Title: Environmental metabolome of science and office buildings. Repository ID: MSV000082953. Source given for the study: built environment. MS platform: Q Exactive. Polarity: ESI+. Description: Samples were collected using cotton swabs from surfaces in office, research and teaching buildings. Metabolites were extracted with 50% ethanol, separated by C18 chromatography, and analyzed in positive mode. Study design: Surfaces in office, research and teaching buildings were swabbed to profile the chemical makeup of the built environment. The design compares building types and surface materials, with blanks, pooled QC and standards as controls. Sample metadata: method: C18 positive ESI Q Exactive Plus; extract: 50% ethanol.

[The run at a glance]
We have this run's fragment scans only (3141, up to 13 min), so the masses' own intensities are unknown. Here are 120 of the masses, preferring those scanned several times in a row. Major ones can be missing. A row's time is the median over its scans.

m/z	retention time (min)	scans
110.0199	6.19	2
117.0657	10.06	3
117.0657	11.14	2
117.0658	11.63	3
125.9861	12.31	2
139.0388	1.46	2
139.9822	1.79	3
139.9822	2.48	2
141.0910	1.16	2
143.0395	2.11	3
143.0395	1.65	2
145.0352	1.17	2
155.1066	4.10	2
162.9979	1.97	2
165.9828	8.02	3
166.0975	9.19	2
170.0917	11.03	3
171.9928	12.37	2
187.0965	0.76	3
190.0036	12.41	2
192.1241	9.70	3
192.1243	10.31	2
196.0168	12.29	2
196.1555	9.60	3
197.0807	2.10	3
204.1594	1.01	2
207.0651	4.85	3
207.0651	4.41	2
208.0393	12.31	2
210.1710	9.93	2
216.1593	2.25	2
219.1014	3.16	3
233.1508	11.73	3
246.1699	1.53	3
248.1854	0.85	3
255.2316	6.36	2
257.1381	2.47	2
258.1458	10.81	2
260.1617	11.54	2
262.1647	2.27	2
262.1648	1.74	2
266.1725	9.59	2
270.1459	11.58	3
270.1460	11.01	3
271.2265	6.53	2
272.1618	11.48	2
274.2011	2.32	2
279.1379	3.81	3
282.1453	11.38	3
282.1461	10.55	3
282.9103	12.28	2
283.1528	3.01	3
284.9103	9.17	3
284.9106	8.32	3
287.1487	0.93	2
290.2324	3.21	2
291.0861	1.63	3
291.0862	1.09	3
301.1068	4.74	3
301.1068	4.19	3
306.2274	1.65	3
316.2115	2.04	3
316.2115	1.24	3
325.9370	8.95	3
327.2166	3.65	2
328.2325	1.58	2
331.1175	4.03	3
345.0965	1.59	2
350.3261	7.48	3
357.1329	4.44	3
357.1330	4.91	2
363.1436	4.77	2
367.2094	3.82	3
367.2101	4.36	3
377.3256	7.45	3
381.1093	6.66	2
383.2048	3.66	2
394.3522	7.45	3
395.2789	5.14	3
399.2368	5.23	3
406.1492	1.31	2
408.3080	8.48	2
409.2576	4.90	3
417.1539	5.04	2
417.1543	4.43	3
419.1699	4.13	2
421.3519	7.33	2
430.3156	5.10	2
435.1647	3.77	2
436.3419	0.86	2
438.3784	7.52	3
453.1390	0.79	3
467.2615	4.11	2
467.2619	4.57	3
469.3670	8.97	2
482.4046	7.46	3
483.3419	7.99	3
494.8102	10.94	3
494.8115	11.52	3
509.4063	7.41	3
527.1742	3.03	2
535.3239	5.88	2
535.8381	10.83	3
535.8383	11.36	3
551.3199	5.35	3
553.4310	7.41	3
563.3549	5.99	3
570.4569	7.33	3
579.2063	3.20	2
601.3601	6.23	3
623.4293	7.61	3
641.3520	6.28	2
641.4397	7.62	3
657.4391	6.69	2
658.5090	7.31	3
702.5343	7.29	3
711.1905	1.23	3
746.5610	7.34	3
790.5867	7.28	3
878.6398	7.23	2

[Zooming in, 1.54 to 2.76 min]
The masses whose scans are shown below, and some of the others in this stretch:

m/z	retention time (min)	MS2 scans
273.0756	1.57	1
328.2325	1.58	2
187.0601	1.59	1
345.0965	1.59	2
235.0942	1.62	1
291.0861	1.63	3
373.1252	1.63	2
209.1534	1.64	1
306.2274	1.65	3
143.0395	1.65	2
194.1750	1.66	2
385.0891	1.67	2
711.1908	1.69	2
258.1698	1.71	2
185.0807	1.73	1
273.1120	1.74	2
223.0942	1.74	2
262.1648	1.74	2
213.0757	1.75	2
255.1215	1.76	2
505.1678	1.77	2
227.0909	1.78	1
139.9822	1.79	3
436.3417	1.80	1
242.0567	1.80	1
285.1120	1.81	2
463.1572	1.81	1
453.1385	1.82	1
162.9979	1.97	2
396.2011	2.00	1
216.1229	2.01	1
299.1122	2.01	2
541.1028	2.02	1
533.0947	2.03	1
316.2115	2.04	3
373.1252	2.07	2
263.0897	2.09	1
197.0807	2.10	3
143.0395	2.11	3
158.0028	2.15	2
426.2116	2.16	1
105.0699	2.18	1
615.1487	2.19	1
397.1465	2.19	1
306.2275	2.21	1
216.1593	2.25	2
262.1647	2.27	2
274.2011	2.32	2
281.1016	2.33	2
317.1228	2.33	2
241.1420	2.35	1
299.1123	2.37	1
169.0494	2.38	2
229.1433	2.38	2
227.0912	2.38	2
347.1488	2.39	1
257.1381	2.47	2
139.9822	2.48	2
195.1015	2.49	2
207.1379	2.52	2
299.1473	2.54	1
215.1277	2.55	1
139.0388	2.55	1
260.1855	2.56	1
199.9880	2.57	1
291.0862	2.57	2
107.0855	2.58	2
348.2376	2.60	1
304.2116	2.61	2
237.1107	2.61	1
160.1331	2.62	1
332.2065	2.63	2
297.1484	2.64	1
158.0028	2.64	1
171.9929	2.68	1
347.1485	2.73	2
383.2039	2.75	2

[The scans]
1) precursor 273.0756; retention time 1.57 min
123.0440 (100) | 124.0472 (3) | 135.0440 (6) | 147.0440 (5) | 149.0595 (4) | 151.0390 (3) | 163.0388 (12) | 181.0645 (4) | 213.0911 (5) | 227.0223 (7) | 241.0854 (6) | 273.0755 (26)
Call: Composition C15H13O5+; not identified further. (p = 0.97).
Fragment ions: 123.0440 C7H7O2+ | 135.0440 C8H7O2+ | 147.0440 C9H7O2+ | 163.0388 C9H7O3+ | 181.0645 C13H9O+ | 273.0755 C15H13O5+ precursor

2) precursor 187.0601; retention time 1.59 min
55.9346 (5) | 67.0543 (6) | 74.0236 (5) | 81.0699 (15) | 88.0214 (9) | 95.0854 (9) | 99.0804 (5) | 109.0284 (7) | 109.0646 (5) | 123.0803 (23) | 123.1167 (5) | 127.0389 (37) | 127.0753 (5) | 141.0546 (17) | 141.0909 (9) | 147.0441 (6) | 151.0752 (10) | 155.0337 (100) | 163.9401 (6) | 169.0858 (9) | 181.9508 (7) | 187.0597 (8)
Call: Likely formula C8H10O5 ([M+H]+, ion C8H11O5+). (p = 0.79).
Fragment ions: 67.0543 C5H7+ | 81.0699 C6H9+ | 99.0804 C6H11O+ | 109.0284 C6H5O2+ | 109.0646 C7H9O+ | 127.0389 C6H7O3+ | 141.0546 C7H9O3+ | 155.0337 C7H7O4+ | 187.0597 C8H11O5+ precursor

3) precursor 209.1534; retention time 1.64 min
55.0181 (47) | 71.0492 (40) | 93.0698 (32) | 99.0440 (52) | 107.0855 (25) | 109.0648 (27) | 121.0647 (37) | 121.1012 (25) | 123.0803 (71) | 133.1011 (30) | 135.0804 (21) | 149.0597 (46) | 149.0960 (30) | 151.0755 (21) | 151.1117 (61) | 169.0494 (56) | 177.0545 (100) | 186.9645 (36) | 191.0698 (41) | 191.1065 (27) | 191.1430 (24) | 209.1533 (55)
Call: Likely formula C13H20O2 ([M+H]+, ion C13H21O2+). (p = 0.85).
Fragment ions: 55.0181 C3H3O+ | 71.0492 C4H7O+ | 93.0698 C7H9+ | 99.0440 C5H7O2+ | 107.0855 C8H11+ | 109.0648 C7H9O+ | 121.0647 C8H9O+ | 121.1012 C9H13+ | 123.0803 C8H11O+ | 133.1011 C10H13+ | 135.0804 C9H11O+ | 149.0960 C10H13O+ | 151.0755 C9H11O2+ | 151.1117 C10H15O+ | 191.1430 C13H19O+ | 209.1533 C13H21O2+ precursor

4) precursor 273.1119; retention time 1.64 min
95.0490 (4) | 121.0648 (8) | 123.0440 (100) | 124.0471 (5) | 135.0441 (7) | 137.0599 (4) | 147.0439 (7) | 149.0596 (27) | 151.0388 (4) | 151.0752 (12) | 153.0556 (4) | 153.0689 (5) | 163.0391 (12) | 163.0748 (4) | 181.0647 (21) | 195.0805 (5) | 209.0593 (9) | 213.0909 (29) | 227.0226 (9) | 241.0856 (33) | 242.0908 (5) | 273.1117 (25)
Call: Composition C16H17O4+; not identified further. (p = 1.00).
Fragment ions: 95.0490 C6H7O+ | 121.0648 C8H9O+ | 123.0440 C7H7O2+ | 135.0441 C8H7O2+ | 137.0599 C8H9O2+ | 147.0439 C9H7O2+ | 149.0596 C9H9O2+ | 151.0752 C9H11O2+ | 153.0689 C12H9+ | 163.0391 C9H7O3+ | 181.0647 C13H9O+ | 195.0805 C14H11O+ | 209.0593 C14H9O2+ | 213.0909 C14H13O2+ | 241.0856 C15H13O3+ | 273.1117 C16H17O4+ precursor

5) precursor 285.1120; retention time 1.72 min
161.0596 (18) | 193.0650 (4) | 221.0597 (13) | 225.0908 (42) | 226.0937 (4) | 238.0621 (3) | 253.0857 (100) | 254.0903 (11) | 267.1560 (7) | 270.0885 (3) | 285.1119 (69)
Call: Composition C17H17O4+; not identified further. (p = 1.00).
Fragment ions: 161.0596 C10H9O2+ | 193.0650 C14H9O+ | 221.0597 C15H9O2+ | 225.0908 C15H13O2+ | 253.0857 C16H13O3+ | 285.1119 C17H17O4+ precursor

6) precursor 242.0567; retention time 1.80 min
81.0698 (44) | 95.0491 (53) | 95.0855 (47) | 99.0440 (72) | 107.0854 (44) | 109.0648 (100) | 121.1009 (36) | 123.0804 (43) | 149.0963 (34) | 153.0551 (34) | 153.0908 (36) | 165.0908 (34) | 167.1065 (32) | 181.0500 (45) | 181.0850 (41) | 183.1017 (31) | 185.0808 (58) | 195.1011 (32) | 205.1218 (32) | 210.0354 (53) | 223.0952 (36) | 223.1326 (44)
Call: Low-mass fragments fit 165.0908 C10H13O2+, 153.0908 C9H13O2+, 149.0963 C10H13O+, 123.0804 C8H11O+, 121.1009 C9H13+, 109.0648 C7H9O+, 107.0854 C8H11+, 99.0440 C5H7O2+, 95.0855 C7H11+, 95.0491 C6H7O+, 81.0698 C6H9+.

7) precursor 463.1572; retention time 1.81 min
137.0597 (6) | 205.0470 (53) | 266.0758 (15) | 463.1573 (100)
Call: Likely formula C21H28O10 ([M+Na]+, ion C21H28NaO10+). (p = 0.97).
Fragment ions: 137.0597 C8H9O2+ | 205.0470 C9H10NaO4+ | 266.0758 C11H15NaO6+• | 463.1573 C21H28NaO10+ precursor
Ranked candidates for C21H28O10 [M+Na]+: COc1cc(C(O)C(CO)Oc2c(OC)cc(C(O)C(O)CO)cc2OC)ccc1O (0.54) | not listed (0.46)

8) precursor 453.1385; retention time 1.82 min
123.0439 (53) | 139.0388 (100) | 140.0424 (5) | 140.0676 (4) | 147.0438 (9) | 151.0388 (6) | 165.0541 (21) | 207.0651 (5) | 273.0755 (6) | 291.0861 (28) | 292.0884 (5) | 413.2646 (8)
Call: [M+H]+ of C21H24O11; a weak lead is Catechin 7-O-glucopyranoside, OCC1OC(Oc2cc(O)c3c(c2)OC(c2ccc(O)c(O)c2)C(O)C3)C(O)C(O)C1O or something close to it. (p = 0.50).
Fragment ions: 123.0439 C7H7O2+ | 139.0388 C7H7O3+ | 147.0438 C9H7O2+ | 151.0388 C8H7O3+ | 165.0541 C9H9O3+ | 207.0651 C11H11O4+ | 273.0755 C15H13O5+ | 291.0861 C15H15O6+

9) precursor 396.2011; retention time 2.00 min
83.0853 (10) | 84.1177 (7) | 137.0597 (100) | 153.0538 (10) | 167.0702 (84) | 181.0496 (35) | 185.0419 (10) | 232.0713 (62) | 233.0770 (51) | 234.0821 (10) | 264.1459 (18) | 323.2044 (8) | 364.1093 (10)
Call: Ion formula probably C20H30NO7+. (p = 0.80).
Fragment ions: 83.0853 C6H11+ | 137.0597 C8H9O2+ | 153.0538 C8H9O3+ | 167.0702 C9H11O3+ | 181.0496 C9H9O4+

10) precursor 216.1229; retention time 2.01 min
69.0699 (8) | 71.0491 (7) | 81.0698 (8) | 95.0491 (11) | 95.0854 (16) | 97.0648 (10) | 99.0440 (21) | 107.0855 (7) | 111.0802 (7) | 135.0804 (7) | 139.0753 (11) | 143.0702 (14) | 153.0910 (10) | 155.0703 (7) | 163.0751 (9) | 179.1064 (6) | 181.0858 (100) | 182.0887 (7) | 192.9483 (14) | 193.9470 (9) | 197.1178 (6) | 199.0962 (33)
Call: Composition C10H18NO4+; not identified further. (p = 1.00).
Fragment ions: 69.0699 C5H9+ | 71.0491 C4H7O+ | 81.0698 C6H9+ | 95.0491 C6H7O+ | 95.0854 C7H11+ | 97.0648 C6H9O+ | 99.0440 C5H7O2+ | 107.0855 C8H11+ | 111.0802 C7H11O+ | 135.0804 C9H11O+ | 139.0753 C8H11O2+ | 143.0702 C7H11O3+ | 153.0910 C9H13O2+ | 155.0703 C8H11O3+ | 163.0751 C10H11O2+ | 181.0858 C10H13O3+ | 199.0962 C10H15O4+

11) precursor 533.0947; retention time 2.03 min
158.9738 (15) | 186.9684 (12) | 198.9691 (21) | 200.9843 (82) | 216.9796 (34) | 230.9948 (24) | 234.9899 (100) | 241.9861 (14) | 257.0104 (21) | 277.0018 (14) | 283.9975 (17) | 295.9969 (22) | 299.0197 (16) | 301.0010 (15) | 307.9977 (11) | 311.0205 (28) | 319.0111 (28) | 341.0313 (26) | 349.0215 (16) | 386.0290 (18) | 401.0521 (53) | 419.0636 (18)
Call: Precursor loses C5H8O4 to 401.0521.

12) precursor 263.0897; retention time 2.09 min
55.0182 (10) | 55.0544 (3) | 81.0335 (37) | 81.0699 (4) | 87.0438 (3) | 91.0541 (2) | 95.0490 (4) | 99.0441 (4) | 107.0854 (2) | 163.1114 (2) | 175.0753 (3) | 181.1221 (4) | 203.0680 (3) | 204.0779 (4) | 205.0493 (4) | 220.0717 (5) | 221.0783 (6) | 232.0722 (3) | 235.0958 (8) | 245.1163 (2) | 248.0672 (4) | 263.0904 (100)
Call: Precursor loses CO to 235.0958, C2H2O to 221.0783. Low-mass fragments fit 163.1114 C11H15O+, 107.0854 C8H11+, 99.0441 C5H7O2+, 95.0490 C6H7O+, 91.0541 C7H7+, 87.0438 C4H7O2+, 81.0699 C6H9+, 81.0335 C5H5O+, 55.0544 C4H7+, 55.0182 C3H3O+.

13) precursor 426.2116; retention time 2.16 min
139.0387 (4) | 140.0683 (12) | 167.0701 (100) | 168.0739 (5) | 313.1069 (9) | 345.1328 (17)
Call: Likely formula C21H28O8 ([M+NH4]+, ion C21H32NO8+). (p = 0.95).
Fragment ions: 167.0701 C9H11O3+ | 313.1069 C18H17O5+ | 345.1328 C19H21O6+
Ranked candidates for C21H28O8 [M+NH4]+: CCOC(c1cc(OC)c(O)c(OC)c1)C(CO)c1cc(OC)c(O)c(OC)c1 (0.15) | not listed (0.85)

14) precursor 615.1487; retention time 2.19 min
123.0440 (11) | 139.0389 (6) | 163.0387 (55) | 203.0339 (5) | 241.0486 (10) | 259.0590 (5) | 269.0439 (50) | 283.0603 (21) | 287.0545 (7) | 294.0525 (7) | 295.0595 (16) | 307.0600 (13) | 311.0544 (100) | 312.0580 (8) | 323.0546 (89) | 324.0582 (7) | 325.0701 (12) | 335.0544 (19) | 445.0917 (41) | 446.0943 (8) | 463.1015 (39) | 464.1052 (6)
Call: Ion formula probably C33H27O12+. (p = 0.59).
Fragment ions: 123.0440 C7H7O2+ | 139.0389 C7H7O3+ | 163.0387 C9H7O3+ | 203.0339 C11H7O4+ | 241.0486 C14H9O4+ | 259.0590 C14H11O5+ | 269.0439 C15H9O5+ | 283.0603 C16H11O5+ | 287.0545 C15H11O6+ | 295.0595 C17H11O5+ | 307.0600 C18H11O5+ | 311.0544 C17H11O6+ | 323.0546 C18H11O6+ | 325.0701 C18H13O6+ | 335.0544 C19H11O6+ | 445.0917 C25H17O8+ | 463.1015 C25H19O9+

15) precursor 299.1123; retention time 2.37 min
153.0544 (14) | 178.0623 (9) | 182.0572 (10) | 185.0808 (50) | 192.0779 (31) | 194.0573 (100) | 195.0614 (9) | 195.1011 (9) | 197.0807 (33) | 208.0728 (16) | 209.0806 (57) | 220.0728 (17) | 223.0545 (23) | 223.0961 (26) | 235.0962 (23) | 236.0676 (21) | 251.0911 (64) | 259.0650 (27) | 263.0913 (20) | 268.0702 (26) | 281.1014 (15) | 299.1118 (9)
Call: Composition C14H19O7+; not identified further. (p = 0.98).
Fragment ions: 153.0544 C8H9O3+ | 185.0808 C9H13O4+ | 192.0779 C11H12O3+• | 194.0573 C10H10O4+• | 195.1011 C11H15O3+ | 197.0807 C10H13O4+ | 208.0728 C11H12O4+• | 209.0806 C11H13O4+ | 220.0728 C12H12O4+• | 223.0961 C12H15O4+ | 235.0962 C13H15O4+ | 236.0676 C12H12O5+• | 251.0911 C13H15O5+ | 263.0913 C14H15O5+ | 281.1014 C14H17O6+ | 299.1118 C14H19O7+ precursor

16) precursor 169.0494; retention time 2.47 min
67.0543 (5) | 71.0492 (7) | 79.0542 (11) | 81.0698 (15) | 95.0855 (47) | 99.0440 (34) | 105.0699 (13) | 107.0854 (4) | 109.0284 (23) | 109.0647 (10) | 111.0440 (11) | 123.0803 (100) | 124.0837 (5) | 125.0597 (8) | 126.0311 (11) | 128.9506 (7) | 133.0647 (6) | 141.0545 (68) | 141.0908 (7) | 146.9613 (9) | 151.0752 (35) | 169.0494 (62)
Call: Likely formula C8H8O4 ([M+H]+, ion C8H9O4+).

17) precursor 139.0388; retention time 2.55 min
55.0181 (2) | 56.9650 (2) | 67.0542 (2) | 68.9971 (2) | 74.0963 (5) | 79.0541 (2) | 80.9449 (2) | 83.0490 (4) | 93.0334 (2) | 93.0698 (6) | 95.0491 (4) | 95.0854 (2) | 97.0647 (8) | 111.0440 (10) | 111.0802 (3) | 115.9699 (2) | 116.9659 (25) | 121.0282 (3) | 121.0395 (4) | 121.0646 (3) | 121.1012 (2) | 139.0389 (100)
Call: Composition C7H7O3+; not identified further.

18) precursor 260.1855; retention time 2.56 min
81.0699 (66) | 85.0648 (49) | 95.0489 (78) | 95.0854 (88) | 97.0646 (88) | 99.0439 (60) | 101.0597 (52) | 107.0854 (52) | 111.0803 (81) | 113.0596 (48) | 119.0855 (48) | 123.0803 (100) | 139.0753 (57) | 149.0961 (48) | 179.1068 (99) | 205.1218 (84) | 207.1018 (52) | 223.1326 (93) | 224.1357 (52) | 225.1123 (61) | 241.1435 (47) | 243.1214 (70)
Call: Ion formula probably C13H26NO4+. (p = 0.81).
Fragment ions: 81.0699 C6H9+ | 85.0648 C5H9O+ | 95.0489 C6H7O+ | 95.0854 C7H11+ | 97.0646 C6H9O+ | 99.0439 C5H7O2+ | 101.0597 C5H9O2+ | 107.0854 C8H11+ | 111.0803 C7H11O+ | 113.0596 C6H9O2+ | 119.0855 C9H11+ | 123.0803 C8H11O+ | 139.0753 C8H11O2+ | 149.0961 C10H13O+ | 179.1068 C11H15O2+

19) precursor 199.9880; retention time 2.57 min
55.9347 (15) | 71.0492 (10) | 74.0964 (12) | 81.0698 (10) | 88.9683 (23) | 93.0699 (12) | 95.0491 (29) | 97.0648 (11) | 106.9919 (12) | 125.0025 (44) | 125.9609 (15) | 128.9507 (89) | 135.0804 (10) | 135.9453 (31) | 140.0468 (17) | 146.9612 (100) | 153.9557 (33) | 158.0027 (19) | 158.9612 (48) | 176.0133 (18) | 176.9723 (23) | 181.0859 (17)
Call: Reads as iron adduct ion (FeC5H8N2O3+). (p = 0.95)

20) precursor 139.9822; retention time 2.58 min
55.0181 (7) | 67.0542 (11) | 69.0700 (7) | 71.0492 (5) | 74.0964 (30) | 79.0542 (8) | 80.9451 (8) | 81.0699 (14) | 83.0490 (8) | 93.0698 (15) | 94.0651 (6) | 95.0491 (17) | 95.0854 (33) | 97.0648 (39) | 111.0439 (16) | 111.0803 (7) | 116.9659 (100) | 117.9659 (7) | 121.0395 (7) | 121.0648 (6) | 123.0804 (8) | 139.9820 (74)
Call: Not annotated.

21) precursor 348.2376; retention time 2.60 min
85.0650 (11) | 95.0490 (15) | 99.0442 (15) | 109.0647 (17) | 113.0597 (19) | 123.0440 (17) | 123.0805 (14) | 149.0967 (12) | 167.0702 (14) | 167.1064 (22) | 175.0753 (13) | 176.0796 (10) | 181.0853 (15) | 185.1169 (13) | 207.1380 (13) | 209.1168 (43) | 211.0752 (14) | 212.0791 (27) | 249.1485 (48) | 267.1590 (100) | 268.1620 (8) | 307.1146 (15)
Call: Likely formula C17H30O6 ([M+NH4]+, ion C17H34NO6+). (p = 0.77).
Fragment ions: 85.0650 C5H9O+ | 95.0490 C6H7O+ | 99.0442 C5H7O2+ | 109.0647 C7H9O+ | 113.0597 C6H9O2+ | 123.0440 C7H7O2+ | 123.0805 C8H11O+ | 149.0967 C10H13O+ | 167.0702 C9H11O3+ | 167.1064 C10H15O2+ | 175.0753 C11H11O2+ | 181.0853 C10H13O3+ | 185.1169 C10H17O3+ | 249.1485 C15H21O3+ | 267.1590 C15H23O4+

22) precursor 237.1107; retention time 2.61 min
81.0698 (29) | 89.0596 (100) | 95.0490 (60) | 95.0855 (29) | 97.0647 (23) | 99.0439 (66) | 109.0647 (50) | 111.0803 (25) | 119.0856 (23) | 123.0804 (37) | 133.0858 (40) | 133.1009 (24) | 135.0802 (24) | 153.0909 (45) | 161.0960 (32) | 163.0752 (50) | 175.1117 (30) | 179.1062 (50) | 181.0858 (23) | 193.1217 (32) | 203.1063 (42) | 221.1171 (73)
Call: Ion formula probably C13H17O4+. (p = 0.73).
Fragment ions: 81.0698 C6H9+ | 89.0596 C4H9O2+ | 95.0490 C6H7O+ | 95.0855 C7H11+ | 97.0647 C6H9O+ | 99.0439 C5H7O2+ | 109.0647 C7H9O+ | 111.0803 C7H11O+ | 119.0856 C9H11+ | 123.0804 C8H11O+ | 133.0858 C6H13O3+ | 133.1009 C10H13+ | 135.0802 C9H11O+ | 153.0909 C9H13O2+ | 161.0960 C11H13O+ | 163.0752 C10H11O2+ | 175.1117 C12H15O+ | 179.1062 C11H15O2+ | 181.0858 C10H13O3+ | 193.1217 C12H17O2+

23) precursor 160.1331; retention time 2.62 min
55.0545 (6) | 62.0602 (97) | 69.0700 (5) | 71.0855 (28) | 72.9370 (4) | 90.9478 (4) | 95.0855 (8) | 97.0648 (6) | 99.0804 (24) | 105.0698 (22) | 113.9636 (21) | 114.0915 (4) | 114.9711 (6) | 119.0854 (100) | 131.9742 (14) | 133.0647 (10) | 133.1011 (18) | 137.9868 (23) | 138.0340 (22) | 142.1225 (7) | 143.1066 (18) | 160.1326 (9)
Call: Composition C8H18NO2+; not identified further. Some main peaks are unassigned, so the spectrum may be mixed.

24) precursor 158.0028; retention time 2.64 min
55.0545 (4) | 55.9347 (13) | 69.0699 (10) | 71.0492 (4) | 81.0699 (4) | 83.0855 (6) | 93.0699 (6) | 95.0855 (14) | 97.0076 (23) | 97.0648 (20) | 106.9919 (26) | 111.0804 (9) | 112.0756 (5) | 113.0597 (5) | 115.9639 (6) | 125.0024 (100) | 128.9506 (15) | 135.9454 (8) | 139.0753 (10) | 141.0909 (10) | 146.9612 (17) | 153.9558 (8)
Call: Not annotated.

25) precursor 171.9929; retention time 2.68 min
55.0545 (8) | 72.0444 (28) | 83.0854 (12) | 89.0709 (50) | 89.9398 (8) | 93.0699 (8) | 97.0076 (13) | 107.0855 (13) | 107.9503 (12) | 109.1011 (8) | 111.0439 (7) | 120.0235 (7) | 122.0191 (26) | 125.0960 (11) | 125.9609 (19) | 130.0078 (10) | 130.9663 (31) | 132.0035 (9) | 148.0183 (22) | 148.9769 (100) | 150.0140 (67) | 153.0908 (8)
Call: Likely inorganic or metal-containing ion. (p = 0.80)

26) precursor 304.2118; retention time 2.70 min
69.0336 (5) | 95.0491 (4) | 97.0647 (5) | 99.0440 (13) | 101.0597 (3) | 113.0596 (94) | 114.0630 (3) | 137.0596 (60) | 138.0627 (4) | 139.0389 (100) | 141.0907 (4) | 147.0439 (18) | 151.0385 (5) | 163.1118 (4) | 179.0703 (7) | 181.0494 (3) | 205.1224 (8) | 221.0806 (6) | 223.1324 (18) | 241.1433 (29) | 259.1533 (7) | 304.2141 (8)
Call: Likely formula C15H26O5 ([M+NH4]+, ion C15H30NO5+). (p = 0.81).
Fragment ions: 69.0336 C4H5O+ | 95.0491 C6H7O+ | 97.0647 C6H9O+ | 99.0440 C5H7O2+ | 113.0596 C6H9O2+ | 137.0596 C8H9O2+ | 139.0389 C7H7O3+ | 141.0907 C8H13O2+ | 147.0439 C9H7O2+ | 151.0385 C8H7O3+ | 163.1118 C11H15O+ | 205.1224 C13H17O2+ | 223.1324 C13H19O3+ | 241.1433 C13H21O4+ | 259.1533 C13H23O5+ | 304.2141 C15H30NO5+ precursor

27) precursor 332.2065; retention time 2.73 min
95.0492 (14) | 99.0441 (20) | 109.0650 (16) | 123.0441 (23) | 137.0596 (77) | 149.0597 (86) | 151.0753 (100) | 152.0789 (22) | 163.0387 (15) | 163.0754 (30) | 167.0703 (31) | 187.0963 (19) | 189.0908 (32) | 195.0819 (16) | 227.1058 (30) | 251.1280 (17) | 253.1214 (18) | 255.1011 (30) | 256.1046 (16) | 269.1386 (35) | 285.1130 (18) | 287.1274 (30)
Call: Ion formula probably C16H30NO6+. (p = 0.83).
Fragment ions: 95.0492 C6H7O+ | 99.0441 C5H7O2+ | 109.0650 C7H9O+ | 123.0441 C7H7O2+ | 137.0596 C8H9O2+ | 149.0597 C9H9O2+ | 151.0753 C9H11O2+ | 163.0387 C9H7O3+ | 163.0754 C10H11O2+ | 167.0703 C9H11O3+ | 187.0963 C9H15O4+ | 251.1280 C14H19O4+ | 269.1386 C14H21O5+

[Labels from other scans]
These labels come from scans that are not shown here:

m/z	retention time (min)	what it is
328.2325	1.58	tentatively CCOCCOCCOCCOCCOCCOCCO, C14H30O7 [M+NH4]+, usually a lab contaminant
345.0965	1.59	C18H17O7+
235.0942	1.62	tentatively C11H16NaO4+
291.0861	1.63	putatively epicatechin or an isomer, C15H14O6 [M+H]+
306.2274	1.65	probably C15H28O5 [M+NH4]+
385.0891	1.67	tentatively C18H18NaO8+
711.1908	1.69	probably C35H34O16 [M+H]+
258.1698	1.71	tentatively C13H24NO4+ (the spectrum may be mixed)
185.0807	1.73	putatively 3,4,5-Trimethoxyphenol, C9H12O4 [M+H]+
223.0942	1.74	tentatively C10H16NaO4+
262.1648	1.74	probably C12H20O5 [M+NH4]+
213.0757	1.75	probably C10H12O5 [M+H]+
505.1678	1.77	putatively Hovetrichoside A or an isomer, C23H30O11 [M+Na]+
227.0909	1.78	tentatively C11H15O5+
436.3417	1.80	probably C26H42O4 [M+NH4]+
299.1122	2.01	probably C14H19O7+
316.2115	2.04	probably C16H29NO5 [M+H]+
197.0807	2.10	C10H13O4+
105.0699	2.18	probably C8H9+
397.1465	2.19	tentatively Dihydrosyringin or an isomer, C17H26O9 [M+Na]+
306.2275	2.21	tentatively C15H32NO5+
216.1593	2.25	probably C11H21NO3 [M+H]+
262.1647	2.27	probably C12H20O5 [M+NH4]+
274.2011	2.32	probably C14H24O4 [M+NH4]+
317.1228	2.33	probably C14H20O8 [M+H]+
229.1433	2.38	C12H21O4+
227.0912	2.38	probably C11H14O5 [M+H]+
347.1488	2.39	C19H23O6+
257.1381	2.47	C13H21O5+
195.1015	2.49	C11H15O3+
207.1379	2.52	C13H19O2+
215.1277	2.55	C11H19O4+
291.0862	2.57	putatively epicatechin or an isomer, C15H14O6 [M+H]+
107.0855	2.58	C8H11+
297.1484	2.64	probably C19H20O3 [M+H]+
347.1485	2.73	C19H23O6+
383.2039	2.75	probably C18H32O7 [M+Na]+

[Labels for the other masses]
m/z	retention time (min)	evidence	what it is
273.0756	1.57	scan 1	C15H13O5+
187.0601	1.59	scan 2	probably C8H10O5 [M+H]+
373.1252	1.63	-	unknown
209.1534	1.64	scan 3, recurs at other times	probably C13H20O2 [M+H]+ (perhaps background, or a peak's tail)
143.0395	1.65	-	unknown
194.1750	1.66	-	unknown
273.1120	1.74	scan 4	C16H17O4+
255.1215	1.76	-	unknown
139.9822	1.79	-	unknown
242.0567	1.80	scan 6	unknown
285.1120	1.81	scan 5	C17H17O4+
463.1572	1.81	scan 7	probably C21H28O10 [M+Na]+
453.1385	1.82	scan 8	tentatively Catechin 7-O-glucopyranoside or an isomer, C21H24O11 [M+H]+
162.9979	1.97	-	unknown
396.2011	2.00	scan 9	tentatively C20H30NO7+
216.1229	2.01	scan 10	C10H18NO4+
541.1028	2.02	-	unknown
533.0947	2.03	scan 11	unknown
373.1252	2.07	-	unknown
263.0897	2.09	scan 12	unknown
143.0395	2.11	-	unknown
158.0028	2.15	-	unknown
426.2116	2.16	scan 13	probably C21H28O8 [M+NH4]+
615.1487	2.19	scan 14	tentatively C33H27O12+
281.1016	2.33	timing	probably [M+H-2H2O]+ of the molecule that gives 317.1228 (C14H20O8)
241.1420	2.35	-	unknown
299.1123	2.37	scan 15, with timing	probably [M+H-H2O]+ of the molecule that gives 317.1228 (C14H20O8)
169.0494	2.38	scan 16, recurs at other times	probably C8H8O4 [M+H]+ (perhaps background, or a peak's tail)
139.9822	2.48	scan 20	unknown
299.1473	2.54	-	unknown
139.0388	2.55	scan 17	probably C7H7O3+
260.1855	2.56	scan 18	tentatively C13H26NO4+
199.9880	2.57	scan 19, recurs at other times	probably an iron adduct ion (perhaps background, or a peak's tail)
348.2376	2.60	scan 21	probably C17H30O6 [M+NH4]+
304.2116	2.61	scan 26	probably C15H26O5 [M+NH4]+
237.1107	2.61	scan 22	tentatively C13H17O4+
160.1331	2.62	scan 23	probably C8H18NO2+ (the spectrum may be mixed)
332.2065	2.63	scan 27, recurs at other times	tentatively C16H30NO6+ (perhaps background, or a peak's tail)
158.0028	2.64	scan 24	unknown
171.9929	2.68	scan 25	probably an inorganic or metal-containing ion

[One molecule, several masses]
- At 2.33 min, 3 masses probably come from one molecule, C14H20O8: 317.1228 [M+H]+, 299.1123 [M+H-H2O]+ and 281.1016 [M+H-2H2O]+.